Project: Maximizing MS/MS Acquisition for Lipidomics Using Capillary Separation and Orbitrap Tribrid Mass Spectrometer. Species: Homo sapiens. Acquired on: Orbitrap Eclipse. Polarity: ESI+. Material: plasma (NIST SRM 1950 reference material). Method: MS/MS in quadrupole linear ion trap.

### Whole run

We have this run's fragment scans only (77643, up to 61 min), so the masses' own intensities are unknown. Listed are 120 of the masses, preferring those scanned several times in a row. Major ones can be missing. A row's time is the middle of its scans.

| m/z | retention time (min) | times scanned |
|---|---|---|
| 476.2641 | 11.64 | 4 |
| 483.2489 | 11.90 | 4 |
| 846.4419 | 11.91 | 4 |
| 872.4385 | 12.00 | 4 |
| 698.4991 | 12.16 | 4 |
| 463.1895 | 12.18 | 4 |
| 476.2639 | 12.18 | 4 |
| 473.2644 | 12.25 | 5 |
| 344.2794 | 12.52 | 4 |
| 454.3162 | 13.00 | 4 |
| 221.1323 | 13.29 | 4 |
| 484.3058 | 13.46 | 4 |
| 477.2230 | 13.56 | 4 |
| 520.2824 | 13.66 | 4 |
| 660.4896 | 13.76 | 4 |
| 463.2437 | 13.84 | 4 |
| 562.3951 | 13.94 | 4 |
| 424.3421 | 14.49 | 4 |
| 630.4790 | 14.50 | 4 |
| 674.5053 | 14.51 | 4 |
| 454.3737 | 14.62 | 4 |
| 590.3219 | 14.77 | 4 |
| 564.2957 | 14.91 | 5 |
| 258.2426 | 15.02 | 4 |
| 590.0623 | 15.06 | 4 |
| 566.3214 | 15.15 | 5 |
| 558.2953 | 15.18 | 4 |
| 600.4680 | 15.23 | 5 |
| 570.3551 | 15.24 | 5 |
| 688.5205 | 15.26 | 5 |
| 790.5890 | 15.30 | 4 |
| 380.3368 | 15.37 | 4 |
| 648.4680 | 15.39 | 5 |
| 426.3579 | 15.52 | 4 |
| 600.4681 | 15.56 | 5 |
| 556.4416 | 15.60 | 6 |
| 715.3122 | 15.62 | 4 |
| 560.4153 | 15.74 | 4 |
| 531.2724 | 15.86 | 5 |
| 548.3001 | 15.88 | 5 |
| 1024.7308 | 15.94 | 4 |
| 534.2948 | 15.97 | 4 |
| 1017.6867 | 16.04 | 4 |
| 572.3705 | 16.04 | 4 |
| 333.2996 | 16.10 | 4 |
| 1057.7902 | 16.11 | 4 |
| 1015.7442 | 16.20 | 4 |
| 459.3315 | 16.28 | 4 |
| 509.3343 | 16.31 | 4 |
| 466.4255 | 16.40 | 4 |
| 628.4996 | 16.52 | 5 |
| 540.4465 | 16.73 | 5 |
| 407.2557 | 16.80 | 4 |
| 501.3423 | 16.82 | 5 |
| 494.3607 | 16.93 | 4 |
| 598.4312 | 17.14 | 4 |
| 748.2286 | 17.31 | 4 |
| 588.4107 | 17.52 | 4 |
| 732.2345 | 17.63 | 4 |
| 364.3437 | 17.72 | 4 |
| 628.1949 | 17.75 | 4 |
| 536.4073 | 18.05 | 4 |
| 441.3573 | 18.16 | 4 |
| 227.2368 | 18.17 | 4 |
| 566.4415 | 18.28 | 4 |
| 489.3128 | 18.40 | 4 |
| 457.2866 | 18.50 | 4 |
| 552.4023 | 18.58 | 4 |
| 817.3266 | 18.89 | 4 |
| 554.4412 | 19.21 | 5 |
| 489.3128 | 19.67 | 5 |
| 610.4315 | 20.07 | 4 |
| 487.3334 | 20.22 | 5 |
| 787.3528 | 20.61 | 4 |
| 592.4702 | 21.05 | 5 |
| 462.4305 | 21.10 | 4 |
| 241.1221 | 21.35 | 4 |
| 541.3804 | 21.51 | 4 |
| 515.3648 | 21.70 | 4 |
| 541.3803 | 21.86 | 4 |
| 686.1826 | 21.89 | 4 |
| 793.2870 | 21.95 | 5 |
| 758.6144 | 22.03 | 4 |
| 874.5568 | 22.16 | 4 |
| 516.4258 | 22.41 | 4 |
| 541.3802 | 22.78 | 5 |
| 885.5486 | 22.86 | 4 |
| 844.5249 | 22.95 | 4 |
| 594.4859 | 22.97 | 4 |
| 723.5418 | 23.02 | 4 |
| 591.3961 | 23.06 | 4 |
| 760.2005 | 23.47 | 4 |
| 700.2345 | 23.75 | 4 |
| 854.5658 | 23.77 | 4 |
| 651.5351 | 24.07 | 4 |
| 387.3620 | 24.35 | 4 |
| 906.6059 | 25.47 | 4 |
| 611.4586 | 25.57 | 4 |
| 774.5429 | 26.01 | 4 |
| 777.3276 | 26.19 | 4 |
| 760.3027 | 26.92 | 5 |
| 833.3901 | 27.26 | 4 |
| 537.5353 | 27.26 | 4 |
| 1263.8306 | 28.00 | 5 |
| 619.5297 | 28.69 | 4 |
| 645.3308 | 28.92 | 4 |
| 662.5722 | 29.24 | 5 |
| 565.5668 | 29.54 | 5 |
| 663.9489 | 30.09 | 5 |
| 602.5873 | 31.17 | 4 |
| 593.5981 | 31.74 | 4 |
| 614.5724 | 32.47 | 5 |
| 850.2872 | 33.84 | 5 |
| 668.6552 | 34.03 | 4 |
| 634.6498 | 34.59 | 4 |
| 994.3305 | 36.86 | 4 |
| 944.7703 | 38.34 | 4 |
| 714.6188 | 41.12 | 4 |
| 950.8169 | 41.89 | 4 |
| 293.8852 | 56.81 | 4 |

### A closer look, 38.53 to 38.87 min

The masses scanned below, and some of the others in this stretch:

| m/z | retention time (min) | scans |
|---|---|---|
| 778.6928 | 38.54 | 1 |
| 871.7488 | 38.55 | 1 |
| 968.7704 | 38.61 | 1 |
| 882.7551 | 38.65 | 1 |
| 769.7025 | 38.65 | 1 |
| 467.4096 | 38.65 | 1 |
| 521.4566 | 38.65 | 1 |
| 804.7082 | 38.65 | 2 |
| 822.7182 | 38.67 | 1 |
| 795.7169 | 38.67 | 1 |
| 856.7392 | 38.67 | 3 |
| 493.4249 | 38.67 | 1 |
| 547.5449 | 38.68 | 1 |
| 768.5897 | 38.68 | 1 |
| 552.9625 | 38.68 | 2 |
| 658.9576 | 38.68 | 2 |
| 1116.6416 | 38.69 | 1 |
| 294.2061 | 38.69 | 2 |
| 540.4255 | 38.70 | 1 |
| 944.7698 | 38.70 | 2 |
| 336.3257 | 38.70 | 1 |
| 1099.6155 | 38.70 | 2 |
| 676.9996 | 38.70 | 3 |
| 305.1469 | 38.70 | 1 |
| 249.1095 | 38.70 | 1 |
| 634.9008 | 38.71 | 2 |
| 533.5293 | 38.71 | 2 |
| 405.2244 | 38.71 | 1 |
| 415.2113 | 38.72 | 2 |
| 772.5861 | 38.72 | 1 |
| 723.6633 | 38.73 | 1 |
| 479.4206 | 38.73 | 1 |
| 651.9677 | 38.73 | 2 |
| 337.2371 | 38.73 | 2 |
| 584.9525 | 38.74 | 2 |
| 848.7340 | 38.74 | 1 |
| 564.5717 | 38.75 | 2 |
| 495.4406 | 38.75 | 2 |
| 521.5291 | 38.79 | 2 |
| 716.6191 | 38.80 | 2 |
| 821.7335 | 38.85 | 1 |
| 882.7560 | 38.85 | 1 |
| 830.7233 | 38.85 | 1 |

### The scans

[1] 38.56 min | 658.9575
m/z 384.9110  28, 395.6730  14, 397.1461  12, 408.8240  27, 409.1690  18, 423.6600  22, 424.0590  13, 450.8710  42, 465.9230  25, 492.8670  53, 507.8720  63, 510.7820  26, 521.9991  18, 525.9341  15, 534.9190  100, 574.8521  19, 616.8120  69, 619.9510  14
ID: Likely inorganic or metal-containing ion.

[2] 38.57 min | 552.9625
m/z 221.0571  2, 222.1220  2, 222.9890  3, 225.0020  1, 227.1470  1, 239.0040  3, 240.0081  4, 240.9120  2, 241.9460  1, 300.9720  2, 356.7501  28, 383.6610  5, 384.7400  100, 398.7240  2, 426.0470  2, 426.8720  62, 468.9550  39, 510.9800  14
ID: Likely inorganic or metal-containing ion.

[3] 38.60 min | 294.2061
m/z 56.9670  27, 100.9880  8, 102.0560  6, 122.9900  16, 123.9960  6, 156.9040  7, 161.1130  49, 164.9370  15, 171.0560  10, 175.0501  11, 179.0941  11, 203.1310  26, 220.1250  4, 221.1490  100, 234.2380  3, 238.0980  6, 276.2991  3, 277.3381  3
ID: Best ion formula, uncertain: C17H28NO3+. Some main peaks are unassigned, so the spectrum may be mixed.

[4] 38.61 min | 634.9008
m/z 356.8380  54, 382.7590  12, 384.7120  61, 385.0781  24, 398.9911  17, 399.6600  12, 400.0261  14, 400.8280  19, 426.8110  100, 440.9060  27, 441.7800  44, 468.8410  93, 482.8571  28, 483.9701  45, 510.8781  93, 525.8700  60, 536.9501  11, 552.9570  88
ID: Likely inorganic or metal-containing ion.

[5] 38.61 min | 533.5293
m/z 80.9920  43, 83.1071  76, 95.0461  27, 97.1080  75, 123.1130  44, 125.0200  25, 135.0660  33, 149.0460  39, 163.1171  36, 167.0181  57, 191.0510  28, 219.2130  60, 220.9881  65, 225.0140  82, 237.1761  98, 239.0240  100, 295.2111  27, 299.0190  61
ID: Best ion formula, uncertain: C36H69O2+. A better scan would help confirm this. Some main peaks are unassigned, so the spectrum may be mixed.

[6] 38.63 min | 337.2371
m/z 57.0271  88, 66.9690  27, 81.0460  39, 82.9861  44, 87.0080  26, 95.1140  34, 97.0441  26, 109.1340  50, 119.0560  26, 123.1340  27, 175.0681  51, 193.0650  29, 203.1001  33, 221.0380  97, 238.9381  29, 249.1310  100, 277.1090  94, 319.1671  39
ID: Best ion formula, uncertain: C20H33O4+. Some main peaks are unassigned, so the spectrum may be mixed.

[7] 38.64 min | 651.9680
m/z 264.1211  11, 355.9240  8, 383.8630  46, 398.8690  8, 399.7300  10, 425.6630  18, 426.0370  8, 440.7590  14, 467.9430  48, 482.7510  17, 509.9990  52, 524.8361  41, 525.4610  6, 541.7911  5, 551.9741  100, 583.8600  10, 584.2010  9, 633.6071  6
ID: Likely inorganic or metal-containing ion.

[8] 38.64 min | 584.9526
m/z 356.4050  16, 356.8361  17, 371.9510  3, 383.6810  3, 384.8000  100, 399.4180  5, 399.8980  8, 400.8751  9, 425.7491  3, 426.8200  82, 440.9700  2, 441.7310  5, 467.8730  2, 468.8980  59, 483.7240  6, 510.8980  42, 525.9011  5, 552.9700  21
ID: Likely inorganic or metal-containing ion.

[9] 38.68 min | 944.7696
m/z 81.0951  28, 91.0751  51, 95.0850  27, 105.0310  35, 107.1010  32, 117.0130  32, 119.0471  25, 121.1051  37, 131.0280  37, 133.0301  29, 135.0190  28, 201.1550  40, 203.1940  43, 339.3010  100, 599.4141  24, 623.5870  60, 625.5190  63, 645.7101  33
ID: Best ion formula, uncertain: C61H102NO6+. Some main peaks are unassigned, so the spectrum may be mixed.

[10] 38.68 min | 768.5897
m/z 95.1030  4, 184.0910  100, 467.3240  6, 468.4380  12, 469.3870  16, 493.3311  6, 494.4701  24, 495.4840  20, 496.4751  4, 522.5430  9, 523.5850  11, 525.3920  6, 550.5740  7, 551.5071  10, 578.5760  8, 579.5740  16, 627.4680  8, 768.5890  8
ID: Best ion formula, uncertain: C44H83NO7P+. A better scan would help confirm this. Some main peaks are unassigned, so the spectrum may be mixed.

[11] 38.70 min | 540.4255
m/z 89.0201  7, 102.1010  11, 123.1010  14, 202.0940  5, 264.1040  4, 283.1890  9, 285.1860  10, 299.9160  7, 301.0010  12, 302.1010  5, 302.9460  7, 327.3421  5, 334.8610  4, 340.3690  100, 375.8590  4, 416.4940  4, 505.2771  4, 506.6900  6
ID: Best ion formula, uncertain: C31H58NO6+.

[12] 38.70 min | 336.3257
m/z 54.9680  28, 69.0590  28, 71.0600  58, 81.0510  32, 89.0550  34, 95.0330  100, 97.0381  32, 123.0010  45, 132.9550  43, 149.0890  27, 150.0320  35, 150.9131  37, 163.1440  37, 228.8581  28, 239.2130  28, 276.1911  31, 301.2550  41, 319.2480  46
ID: Not annotated.

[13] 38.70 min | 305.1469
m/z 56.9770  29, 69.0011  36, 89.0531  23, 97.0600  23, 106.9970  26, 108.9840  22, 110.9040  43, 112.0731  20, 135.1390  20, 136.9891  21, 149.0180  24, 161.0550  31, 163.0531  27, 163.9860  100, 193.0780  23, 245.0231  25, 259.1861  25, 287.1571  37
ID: Best ion formula, uncertain: C14H22N2NaO4+. This ion alone may not settle the call.

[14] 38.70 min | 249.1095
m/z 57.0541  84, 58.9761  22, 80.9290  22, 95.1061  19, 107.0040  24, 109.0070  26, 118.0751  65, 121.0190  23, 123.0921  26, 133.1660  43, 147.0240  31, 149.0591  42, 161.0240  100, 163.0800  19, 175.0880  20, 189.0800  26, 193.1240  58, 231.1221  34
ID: The ion is C12H18NaO4+. This ion alone may not settle the call. Some main peaks are unassigned, so the spectrum may be mixed.

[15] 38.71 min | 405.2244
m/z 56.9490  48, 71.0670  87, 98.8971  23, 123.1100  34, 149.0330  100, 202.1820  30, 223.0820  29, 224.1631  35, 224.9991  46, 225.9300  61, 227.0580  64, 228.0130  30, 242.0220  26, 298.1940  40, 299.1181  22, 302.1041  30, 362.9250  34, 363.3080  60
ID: Best ion formula, uncertain: C21H34NaO6+. This ion alone may not settle the call. Some main peaks are unassigned, so the spectrum may be mixed.

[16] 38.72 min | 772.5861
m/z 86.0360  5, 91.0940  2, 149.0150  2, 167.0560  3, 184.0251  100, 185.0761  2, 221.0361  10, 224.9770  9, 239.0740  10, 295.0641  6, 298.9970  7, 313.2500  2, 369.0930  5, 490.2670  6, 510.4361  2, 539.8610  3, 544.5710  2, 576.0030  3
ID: Best ion formula, uncertain: C43H83NO8P+.

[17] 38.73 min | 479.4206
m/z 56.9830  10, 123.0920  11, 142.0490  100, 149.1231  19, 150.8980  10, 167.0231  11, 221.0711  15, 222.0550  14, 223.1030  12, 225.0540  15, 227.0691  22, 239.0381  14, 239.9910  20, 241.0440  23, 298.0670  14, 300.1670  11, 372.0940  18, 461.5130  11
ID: Unknown.

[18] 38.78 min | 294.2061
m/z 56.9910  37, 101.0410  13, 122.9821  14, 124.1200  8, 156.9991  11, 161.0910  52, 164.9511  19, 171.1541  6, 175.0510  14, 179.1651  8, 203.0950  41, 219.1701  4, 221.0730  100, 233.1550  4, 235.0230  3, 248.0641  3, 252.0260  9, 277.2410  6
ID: Best ion formula, uncertain: C17H28NO3+. Some main peaks are unassigned, so the spectrum may be mixed.

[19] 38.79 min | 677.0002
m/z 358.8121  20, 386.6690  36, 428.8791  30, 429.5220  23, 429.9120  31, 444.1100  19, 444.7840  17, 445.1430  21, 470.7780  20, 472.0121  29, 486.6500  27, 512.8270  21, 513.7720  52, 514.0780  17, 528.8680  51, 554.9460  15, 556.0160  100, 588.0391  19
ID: Likely inorganic or metal-containing ion.

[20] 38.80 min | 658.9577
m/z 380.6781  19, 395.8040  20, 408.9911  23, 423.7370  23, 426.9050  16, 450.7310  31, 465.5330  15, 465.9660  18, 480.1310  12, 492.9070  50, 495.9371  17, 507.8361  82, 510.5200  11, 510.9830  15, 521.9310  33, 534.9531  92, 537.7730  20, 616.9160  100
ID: Likely inorganic or metal-containing ion.

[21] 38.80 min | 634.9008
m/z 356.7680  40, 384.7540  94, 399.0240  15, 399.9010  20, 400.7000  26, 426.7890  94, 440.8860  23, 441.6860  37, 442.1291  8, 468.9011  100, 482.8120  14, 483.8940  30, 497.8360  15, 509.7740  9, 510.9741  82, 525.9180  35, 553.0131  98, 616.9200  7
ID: Likely inorganic or metal-containing ion.

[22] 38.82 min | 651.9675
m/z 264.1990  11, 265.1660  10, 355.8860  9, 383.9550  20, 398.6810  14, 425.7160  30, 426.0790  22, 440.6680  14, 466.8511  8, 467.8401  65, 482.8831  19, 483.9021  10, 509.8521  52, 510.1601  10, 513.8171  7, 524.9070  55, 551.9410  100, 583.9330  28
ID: Likely inorganic or metal-containing ion.

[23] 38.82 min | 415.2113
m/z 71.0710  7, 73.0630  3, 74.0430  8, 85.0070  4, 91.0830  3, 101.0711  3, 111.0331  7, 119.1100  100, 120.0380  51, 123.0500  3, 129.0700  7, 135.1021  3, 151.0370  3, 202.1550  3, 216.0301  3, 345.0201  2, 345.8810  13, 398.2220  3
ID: Best ion formula, uncertain: C24H31O6+. A better scan would help confirm this. Some main peaks are unassigned, so the spectrum may be mixed.

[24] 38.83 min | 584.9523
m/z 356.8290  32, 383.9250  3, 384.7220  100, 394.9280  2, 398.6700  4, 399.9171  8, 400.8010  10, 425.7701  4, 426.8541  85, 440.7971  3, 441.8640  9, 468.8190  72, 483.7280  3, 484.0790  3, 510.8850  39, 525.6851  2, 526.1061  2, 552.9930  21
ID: Likely inorganic or metal-containing ion.

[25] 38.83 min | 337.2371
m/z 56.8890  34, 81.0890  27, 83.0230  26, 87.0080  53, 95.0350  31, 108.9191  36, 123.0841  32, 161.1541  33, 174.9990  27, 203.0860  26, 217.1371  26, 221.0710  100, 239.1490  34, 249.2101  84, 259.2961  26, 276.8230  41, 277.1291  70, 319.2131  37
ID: Best ion formula, uncertain: C20H33O4+. Some main peaks are unassigned, so the spectrum may be mixed.

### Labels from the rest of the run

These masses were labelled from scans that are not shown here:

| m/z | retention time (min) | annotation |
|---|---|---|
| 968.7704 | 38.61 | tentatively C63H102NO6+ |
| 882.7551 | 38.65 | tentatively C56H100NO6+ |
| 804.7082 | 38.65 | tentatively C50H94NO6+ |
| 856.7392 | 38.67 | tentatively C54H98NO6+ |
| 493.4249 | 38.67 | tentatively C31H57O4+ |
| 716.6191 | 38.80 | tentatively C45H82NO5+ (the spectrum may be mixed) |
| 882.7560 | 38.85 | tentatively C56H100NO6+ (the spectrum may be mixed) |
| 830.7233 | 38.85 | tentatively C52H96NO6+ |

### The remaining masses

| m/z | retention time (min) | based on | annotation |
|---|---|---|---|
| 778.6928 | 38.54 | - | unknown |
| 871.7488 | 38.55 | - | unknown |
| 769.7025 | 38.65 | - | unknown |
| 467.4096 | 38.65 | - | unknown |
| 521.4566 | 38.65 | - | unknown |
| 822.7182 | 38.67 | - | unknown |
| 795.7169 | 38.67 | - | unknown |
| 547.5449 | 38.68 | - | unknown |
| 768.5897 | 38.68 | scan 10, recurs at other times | tentatively C44H83NO7P+ (the spectrum may be mixed) (perhaps background, or a peak's tail) |
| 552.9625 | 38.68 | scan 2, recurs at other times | probably an inorganic or metal-containing ion (perhaps background, or a peak's tail) |
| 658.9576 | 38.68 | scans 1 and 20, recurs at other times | probably an inorganic or metal-containing ion (perhaps background, or a peak's tail) |
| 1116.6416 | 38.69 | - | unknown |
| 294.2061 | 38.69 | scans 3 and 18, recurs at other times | tentatively C17H28NO3+ (the spectrum may be mixed) (perhaps background, or a peak's tail) |
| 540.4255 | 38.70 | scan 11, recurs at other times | tentatively C31H58NO6+ (perhaps background, or a peak's tail) |
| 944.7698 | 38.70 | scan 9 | tentatively C61H102NO6+ (the spectrum may be mixed) |
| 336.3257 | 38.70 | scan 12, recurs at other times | unknown (perhaps background, or a peak's tail) |
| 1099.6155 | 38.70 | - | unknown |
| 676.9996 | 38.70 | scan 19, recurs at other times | probably an inorganic or metal-containing ion (perhaps background, or a peak's tail) |
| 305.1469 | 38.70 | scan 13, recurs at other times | tentatively C14H22N2NaO4+ (perhaps background, or a peak's tail) |
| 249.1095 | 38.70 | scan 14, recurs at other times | probably C12H18NaO4+ (the spectrum may be mixed) (perhaps background, or a peak's tail) |
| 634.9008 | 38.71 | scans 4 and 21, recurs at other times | probably an inorganic or metal-containing ion (perhaps background, or a peak's tail) |
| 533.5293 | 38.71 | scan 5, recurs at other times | tentatively C36H69O2+ (the spectrum may be mixed) (perhaps background, or a peak's tail) |
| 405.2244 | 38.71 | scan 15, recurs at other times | tentatively C21H34NaO6+ (the spectrum may be mixed) (perhaps background, or a peak's tail) |
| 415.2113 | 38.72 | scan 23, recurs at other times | tentatively C24H31O6+ (the spectrum may be mixed) (perhaps background, or a peak's tail) |
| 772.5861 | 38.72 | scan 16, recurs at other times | tentatively C43H83NO8P+ (perhaps background, or a peak's tail) |
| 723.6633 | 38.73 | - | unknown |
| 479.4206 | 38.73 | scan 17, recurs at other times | unknown (perhaps background, or a peak's tail) |
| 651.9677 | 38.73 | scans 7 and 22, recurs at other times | probably an inorganic or metal-containing ion (perhaps background, or a peak's tail) |
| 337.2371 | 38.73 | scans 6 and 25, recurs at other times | tentatively C20H33O4+ (the spectrum may be mixed) (perhaps background, or a peak's tail) |
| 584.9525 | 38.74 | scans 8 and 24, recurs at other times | probably an inorganic or metal-containing ion (perhaps background, or a peak's tail) |
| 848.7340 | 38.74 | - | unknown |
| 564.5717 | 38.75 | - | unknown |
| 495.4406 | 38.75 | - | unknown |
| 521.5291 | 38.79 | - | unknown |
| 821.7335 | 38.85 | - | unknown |